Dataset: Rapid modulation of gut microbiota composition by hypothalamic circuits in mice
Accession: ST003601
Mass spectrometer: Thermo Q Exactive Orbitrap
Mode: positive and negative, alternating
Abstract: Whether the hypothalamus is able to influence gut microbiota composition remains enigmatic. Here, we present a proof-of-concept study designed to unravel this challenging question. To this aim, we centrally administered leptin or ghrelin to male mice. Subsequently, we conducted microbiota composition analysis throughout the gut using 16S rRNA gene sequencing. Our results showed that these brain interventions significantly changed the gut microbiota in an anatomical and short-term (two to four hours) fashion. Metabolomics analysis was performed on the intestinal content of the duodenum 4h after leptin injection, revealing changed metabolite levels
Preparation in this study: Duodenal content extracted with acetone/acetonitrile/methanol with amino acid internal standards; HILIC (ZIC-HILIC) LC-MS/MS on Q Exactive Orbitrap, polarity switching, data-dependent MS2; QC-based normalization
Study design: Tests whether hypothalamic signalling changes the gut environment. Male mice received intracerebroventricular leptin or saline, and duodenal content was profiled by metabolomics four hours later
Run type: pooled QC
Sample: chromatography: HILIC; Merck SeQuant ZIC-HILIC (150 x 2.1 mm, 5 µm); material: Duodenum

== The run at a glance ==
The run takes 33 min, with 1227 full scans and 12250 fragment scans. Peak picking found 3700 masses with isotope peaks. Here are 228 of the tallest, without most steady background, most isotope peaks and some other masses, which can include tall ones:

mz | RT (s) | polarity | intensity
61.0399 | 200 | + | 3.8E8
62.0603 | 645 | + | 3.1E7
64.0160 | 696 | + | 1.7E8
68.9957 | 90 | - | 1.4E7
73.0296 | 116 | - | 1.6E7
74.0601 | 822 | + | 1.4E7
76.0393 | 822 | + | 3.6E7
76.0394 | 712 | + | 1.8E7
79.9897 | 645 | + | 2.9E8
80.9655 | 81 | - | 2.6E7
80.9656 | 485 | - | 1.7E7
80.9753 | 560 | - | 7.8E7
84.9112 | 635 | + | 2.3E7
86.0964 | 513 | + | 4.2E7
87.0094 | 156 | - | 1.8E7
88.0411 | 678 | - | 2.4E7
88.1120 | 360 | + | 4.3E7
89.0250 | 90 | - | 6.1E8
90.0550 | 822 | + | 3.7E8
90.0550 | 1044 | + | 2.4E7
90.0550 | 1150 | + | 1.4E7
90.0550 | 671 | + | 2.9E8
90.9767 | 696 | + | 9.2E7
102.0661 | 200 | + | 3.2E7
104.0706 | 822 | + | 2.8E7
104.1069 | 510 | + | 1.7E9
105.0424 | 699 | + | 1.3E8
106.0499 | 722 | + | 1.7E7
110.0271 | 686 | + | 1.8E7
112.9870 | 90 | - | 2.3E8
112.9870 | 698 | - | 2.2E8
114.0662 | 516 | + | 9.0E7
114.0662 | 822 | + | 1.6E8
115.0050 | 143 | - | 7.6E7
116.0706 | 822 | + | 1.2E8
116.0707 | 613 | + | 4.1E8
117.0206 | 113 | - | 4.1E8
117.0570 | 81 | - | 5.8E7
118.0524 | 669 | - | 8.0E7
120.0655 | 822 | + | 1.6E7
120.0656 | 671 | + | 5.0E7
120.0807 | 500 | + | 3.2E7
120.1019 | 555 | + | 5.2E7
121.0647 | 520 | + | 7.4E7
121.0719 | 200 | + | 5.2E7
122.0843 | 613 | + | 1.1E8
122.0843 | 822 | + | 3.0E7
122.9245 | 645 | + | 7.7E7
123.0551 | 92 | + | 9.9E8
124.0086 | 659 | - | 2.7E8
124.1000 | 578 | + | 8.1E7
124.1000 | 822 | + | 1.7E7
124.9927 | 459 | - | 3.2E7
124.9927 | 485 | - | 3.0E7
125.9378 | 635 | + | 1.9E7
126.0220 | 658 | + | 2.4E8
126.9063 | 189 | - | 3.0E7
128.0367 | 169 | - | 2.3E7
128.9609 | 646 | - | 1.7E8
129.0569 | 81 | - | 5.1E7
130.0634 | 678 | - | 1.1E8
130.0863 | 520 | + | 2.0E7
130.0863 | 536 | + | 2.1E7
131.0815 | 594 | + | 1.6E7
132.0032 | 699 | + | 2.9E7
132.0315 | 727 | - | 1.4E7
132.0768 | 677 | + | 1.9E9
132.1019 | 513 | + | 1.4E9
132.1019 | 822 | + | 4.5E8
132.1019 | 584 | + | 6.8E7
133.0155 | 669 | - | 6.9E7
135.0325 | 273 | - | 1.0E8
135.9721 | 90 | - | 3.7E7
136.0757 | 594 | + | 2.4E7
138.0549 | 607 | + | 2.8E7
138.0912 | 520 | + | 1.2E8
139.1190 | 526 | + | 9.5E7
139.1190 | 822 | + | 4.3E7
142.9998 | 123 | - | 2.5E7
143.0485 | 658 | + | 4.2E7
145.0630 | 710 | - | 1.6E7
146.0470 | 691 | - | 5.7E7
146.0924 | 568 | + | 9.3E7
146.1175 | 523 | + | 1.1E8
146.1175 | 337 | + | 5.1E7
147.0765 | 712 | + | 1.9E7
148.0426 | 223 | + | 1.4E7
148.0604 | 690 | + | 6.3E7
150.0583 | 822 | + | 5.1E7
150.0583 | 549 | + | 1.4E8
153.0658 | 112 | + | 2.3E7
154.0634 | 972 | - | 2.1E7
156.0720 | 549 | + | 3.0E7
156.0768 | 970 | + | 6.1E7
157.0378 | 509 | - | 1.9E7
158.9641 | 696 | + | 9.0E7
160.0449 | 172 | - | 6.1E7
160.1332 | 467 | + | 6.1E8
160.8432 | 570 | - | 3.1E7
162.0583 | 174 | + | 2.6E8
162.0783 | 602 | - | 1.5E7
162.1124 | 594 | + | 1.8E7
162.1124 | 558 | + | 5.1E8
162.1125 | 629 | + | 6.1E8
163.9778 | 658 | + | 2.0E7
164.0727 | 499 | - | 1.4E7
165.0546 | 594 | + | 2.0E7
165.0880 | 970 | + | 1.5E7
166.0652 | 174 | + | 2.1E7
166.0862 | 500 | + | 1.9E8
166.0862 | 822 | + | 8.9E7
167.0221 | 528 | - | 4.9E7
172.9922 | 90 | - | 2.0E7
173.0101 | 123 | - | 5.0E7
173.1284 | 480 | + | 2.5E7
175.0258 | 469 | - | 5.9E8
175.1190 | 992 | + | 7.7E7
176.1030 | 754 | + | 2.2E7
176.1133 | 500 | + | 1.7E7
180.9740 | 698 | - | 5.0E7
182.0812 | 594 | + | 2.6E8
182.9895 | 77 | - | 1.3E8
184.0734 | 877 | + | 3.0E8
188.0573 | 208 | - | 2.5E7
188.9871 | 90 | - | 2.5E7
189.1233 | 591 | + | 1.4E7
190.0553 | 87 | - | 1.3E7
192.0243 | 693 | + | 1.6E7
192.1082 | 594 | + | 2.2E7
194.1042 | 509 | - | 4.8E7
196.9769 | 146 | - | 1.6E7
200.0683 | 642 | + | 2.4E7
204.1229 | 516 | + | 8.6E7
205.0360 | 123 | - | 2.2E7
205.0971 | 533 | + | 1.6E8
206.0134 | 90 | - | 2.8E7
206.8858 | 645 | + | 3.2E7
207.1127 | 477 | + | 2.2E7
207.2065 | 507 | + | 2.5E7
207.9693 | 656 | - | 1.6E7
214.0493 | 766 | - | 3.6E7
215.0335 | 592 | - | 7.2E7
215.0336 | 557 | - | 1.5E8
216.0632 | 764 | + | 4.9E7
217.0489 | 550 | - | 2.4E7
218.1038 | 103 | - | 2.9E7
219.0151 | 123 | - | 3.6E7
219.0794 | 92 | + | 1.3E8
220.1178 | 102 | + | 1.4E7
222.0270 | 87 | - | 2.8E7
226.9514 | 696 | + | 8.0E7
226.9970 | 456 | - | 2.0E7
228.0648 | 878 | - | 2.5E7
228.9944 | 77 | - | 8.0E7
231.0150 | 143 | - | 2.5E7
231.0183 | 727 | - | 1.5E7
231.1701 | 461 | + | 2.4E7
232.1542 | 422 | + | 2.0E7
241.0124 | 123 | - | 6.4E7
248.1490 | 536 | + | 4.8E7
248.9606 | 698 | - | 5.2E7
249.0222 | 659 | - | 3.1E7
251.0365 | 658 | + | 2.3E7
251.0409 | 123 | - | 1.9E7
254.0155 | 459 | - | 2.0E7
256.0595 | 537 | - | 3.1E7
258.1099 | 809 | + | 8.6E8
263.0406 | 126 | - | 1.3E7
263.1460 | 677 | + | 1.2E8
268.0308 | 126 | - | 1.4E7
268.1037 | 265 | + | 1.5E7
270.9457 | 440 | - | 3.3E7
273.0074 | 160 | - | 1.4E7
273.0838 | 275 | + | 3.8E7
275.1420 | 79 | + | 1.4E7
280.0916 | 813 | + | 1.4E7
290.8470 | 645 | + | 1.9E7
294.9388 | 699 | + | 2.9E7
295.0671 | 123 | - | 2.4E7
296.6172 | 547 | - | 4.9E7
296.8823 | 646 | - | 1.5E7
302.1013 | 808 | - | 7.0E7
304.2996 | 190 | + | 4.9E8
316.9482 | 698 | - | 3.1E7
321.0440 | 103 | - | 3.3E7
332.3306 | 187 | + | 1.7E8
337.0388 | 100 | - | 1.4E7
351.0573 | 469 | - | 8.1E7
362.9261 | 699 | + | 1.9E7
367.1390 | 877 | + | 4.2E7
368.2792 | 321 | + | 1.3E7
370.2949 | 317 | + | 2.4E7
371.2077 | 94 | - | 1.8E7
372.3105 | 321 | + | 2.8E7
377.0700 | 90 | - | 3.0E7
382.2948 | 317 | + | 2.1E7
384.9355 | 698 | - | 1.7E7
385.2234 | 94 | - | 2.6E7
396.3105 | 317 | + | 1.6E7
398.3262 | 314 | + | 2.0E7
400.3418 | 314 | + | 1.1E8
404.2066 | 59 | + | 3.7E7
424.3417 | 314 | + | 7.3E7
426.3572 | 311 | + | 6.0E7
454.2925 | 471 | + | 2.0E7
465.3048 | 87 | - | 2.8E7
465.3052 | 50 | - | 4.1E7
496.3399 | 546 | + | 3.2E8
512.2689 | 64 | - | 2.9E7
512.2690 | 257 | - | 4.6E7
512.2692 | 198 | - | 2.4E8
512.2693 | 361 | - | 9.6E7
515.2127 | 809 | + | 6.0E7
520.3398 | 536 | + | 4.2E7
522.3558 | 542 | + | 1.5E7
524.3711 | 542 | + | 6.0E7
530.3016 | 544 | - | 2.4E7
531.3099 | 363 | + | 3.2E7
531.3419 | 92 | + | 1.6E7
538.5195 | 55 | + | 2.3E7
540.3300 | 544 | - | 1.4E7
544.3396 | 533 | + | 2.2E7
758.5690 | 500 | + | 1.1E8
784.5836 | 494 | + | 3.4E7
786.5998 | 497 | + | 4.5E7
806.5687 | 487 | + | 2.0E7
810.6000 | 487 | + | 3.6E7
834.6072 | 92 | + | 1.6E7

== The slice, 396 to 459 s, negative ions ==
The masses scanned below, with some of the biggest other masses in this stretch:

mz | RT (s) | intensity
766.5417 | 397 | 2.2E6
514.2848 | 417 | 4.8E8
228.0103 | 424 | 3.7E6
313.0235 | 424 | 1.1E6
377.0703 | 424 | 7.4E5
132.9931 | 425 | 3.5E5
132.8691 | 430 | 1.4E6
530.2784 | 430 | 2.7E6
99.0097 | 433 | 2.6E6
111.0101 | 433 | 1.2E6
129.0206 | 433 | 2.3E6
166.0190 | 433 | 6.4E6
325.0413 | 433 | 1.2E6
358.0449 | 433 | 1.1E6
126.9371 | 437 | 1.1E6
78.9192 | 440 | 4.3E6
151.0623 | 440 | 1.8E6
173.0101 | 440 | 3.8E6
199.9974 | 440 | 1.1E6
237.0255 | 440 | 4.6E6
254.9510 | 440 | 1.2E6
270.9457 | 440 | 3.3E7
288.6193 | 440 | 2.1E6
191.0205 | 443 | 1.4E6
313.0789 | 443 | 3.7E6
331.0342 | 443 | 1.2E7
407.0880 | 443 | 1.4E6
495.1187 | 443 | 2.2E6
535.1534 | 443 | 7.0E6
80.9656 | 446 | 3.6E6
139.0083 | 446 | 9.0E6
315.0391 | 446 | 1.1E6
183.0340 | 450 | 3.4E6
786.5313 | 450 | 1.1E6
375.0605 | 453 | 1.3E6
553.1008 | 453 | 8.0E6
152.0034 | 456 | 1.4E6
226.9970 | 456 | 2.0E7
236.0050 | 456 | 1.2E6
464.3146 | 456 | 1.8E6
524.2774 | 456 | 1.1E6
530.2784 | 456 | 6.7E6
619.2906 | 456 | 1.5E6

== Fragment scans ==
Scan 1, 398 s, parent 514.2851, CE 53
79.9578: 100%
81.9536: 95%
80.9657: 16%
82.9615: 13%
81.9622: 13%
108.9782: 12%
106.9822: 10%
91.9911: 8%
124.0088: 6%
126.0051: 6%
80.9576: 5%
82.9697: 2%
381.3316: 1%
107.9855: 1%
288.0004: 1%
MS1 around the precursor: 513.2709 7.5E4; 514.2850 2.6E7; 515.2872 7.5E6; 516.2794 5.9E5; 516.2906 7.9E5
Ion C26H44NO7S-, likely [M-H]- of C26H45NO7S; structure open. Class: Steroids and steroid derivatives.
Peak assignments:
126.0051 CH4NO6-
80.9657 HO3S-
Structure candidates for C26H45NO7S [M-H]-, most likely first:
taurohyocholic acid, CC(CCC(=O)NCCS(=O)(=O)O)C1CCC2C3C(O)C(O)C4CC(O)CCC4(C)C3CCC12C (0.07)
Taurocholic acid, CC(CCC(=O)NCCS(=O)(=O)O)C1CCC2C3C(O)CC4CC(O)CCC4(C)C3CC(O)C12C (0.06)
CC(CCC(=O)NCCS(=O)(=O)O)C1CCC2C3(O)CCC4CC(O)CCC4(C)C3CC(O)C12C (0.04)
something else (0.83)

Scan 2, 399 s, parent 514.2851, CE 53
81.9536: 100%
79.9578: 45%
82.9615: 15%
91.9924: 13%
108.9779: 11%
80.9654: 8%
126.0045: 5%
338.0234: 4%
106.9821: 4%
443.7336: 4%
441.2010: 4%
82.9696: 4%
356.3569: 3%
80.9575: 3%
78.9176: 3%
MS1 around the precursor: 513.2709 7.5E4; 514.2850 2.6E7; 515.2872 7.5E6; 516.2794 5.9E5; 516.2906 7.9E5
Best ion formula, uncertain: C26H44NO7S-. Much of the strong signal is not assigned to this ion.

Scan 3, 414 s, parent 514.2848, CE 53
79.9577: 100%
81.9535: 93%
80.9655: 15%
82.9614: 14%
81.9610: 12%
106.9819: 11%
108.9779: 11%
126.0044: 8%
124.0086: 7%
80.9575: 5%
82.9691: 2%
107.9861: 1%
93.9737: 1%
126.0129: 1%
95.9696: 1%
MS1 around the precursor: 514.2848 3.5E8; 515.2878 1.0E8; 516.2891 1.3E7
Ion C26H44NO7S-, likely [M-H]- of C26H45NO7S; structure open. Class: Steroids and steroid derivatives.
Peak assignments:
126.0044 CH4NO6-
106.9819 C2H3O3S-
80.9655 HO3S-
Structure candidates for C26H45NO7S [M-H]-, most likely first:
taurohyocholic acid, CC(CCC(=O)NCCS(=O)(=O)O)C1CCC2C3C(O)C(O)C4CC(O)CCC4(C)C3CCC12C (0.07)
Taurocholic acid, CC(CCC(=O)NCCS(=O)(=O)O)C1CCC2C3C(O)CC4CC(O)CCC4(C)C3CC(O)C12C (0.06)
CC(CCC(=O)NCCS(=O)(=O)O)C1CCC2C3(O)CCC4CC(O)CCC4(C)C3CC(O)C12C (0.04)
something else (0.83)

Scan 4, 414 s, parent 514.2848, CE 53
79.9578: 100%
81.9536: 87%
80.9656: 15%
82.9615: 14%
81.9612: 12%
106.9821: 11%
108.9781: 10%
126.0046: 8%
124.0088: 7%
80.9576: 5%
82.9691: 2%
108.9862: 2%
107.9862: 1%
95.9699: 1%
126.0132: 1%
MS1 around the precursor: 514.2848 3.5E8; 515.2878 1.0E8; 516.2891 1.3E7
Ion C26H44NO7S-, likely [M-H]- of C26H45NO7S; structure open. Class: Steroids and steroid derivatives.
Peak assignments:
126.0046 CH4NO6-
80.9656 HO3S-
Structure candidates for C26H45NO7S [M-H]-, most likely first:
taurohyocholic acid, CC(CCC(=O)NCCS(=O)(=O)O)C1CCC2C3C(O)C(O)C4CC(O)CCC4(C)C3CCC12C (0.07)
Taurocholic acid, CC(CCC(=O)NCCS(=O)(=O)O)C1CCC2C3C(O)CC4CC(O)CCC4(C)C3CC(O)C12C (0.06)
CC(CCC(=O)NCCS(=O)(=O)O)C1CCC2C3(O)CCC4CC(O)CCC4(C)C3CC(O)C12C (0.04)
something else (0.83)

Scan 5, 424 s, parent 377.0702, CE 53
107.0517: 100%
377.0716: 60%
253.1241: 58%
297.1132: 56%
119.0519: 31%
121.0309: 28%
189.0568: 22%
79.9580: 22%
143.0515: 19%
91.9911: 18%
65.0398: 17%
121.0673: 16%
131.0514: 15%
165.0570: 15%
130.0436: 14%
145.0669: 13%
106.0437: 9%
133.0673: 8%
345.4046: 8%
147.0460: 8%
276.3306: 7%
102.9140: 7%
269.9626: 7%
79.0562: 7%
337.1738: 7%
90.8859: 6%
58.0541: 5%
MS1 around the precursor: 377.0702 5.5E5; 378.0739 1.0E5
Ion C18H17O7S-, likely [M-H]- of C18H18O7S; structure open.

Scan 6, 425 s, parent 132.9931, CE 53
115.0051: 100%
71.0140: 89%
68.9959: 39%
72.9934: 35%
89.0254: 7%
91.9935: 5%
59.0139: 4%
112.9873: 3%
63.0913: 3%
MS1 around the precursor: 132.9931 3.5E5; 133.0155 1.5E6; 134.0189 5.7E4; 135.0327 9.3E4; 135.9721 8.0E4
By mass alone: 71.0140 C3H3O2-. No confident formula. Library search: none. The spectrum may be mixed.

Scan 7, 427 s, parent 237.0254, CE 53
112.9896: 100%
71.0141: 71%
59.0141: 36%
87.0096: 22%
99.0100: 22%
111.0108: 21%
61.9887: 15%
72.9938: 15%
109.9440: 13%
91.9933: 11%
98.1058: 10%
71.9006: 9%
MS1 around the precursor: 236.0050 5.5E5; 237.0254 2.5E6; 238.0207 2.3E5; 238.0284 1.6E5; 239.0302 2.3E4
Ion formula C7H9O9-; adduct and structure open. Another ion of the same compound would help confirm this.

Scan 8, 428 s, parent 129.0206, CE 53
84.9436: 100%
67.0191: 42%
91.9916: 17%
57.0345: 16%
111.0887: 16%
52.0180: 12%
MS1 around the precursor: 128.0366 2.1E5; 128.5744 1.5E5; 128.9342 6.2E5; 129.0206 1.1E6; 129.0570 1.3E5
By mass alone: 67.0191 C4H3O-, 57.0345 C3H5O-. No confident formula. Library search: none.

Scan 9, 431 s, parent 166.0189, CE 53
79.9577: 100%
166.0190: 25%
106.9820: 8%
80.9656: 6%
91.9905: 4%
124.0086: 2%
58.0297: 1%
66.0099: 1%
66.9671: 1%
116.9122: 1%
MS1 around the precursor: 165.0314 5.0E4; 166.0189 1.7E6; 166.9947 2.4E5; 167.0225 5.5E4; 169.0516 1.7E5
Likely inorganic or metal-containing ion.

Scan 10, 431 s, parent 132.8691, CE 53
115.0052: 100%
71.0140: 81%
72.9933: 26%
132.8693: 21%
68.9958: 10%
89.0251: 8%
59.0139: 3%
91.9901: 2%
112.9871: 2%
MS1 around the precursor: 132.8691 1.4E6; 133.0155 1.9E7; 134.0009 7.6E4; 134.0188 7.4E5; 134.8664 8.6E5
No confident formula. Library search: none. The spectrum may be mixed.

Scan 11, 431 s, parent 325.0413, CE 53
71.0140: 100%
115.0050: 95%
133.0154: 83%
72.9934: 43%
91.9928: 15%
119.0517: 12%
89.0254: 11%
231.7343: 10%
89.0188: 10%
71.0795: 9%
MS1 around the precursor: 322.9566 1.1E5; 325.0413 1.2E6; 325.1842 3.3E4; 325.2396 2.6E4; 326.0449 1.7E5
By mass alone: 72.9934 C2HO3-, 71.0140 C3H3O2-. No confident formula. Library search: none.

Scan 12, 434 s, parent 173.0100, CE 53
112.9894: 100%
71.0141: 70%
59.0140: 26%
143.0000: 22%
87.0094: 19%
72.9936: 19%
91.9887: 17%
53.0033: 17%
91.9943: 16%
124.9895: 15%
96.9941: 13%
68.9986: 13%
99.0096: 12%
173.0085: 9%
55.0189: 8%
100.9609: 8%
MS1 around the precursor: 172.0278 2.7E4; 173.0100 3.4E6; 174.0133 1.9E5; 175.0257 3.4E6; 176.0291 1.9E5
Appears at about the same time as scan 7, and together they fit one molecule, C6H8O7, as [M+HCOO]- there and [M-H-H2O]- here. The ion is then C6H5O6-.
Peak assignments:
173.0085 C6H5O6- precursor
99.0096 C4H3O3- loss of C2H2O3
96.9941 C4HO3- loss of C2H4O3
87.0094 C3H3O3- loss of C3H2O3
72.9936 C2HO3- loss of C4H4O3
71.0141 C3H3O2- loss of C3H2O4
68.9986 C3HO2- loss of C3H4O4
59.0140 C2H3O2- loss of C4H2O4
55.0189 C3H3O- loss of C3H2O5
53.0033 C3HO- loss of C3H4O5

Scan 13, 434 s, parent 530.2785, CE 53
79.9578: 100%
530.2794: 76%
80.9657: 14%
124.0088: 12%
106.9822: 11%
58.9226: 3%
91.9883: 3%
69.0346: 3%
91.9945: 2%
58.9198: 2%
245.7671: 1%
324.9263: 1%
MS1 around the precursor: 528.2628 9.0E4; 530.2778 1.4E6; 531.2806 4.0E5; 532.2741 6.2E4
Ion C26H44NO8S-, likely [M-H]- of C26H45NO8S; structure open.
Peak assignments:
530.2794 C26H44NO8S- precursor
80.9657 HO3S-

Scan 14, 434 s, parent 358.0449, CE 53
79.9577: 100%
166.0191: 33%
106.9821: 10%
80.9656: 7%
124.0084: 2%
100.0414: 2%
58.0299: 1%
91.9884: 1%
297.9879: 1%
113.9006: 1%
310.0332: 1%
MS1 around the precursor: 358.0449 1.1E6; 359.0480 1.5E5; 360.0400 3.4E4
Likely inorganic or metal-containing ion.

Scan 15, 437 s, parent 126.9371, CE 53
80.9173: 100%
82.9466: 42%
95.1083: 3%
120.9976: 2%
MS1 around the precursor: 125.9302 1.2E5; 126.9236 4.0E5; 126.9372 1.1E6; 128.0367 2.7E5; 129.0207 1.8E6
Likely inorganic or metal-containing ion.

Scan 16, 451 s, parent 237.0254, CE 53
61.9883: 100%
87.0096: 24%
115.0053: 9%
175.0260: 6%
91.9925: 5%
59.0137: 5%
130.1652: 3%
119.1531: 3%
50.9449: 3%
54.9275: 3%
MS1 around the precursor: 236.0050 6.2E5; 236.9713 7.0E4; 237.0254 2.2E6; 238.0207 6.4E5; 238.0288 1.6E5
Ion formula C7H9O9-; adduct and structure open. Another ion of the same compound would help confirm this. Much of the strong signal is not assigned to this ion.

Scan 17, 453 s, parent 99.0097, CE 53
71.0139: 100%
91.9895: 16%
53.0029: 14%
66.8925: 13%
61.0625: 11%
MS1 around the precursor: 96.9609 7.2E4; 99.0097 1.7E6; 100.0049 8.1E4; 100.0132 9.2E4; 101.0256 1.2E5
Best ion formula, uncertain: C4H3O3-.
Peak assignments:
71.0139 C3H3O2- loss of CO
53.0029 C3HO- loss of CH2O2

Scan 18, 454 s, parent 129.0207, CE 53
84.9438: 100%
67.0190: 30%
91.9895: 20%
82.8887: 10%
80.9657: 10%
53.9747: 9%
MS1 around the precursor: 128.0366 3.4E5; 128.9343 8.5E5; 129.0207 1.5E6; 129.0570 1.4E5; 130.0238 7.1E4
Likely inorganic or metal-containing ion. This scan alone may not settle the call.

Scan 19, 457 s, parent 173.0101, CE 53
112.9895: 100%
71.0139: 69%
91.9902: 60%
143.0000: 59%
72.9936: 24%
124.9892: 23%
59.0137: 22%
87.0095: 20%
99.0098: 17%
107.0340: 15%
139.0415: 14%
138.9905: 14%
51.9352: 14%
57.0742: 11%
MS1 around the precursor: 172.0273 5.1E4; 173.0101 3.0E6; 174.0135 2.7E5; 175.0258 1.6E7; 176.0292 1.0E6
This mass peaks at the same time as that of scan 7, and together they fit one molecule, C6H8O7, as [M+HCOO]- there and [M-H-H2O]- here. So this ion is probably C6H5O6-.

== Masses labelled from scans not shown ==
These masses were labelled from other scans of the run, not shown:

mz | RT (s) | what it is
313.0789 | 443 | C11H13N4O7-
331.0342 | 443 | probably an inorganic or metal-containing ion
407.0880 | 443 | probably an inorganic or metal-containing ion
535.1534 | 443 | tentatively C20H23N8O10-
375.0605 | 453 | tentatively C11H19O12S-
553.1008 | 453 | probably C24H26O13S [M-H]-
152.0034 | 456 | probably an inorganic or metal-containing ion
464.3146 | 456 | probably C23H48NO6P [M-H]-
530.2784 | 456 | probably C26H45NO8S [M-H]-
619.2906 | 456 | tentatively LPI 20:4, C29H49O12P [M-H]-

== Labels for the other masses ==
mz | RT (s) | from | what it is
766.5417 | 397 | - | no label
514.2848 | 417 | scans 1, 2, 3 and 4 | probably C26H45NO7S [M-H]-
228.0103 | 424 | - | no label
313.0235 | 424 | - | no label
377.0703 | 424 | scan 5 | probably C18H18O7S [M-H]-
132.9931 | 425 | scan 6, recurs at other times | no label (perhaps background, or a peak's tail)
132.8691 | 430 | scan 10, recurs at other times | no label (perhaps background, or a peak's tail)
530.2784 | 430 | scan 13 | probably C26H45NO8S [M-H]-
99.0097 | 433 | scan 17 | tentatively C4H3O3-
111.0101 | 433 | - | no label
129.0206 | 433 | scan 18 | probably an inorganic or metal-containing ion
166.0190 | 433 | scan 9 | probably an inorganic or metal-containing ion
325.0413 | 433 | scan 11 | no label
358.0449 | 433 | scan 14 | probably an inorganic or metal-containing ion
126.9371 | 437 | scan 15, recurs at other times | probably an inorganic or metal-containing ion (perhaps background, or a peak's tail)
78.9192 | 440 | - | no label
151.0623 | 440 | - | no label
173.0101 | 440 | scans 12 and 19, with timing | probably [M-H-H2O]- of the molecule that gives 237.0255 (C6H8O7)
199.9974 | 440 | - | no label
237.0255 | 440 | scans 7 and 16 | probably C7H9O9-, which with 191.0205 and 173.0101 fits [M+HCOO]- of C6H8O7
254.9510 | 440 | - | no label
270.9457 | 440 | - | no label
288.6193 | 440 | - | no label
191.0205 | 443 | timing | probably [M-H]- of the molecule that gives 237.0255 (C6H8O7)
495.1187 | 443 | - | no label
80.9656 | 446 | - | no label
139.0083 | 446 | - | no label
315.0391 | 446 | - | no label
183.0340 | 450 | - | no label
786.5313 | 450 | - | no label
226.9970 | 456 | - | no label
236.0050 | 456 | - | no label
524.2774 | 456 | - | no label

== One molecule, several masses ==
- At 440 s, 3 masses probably come from one molecule, C6H8O7: 237.0255 [M+HCOO]-, 191.0205 [M-H]- and 173.0101 [M-H-H2O]-.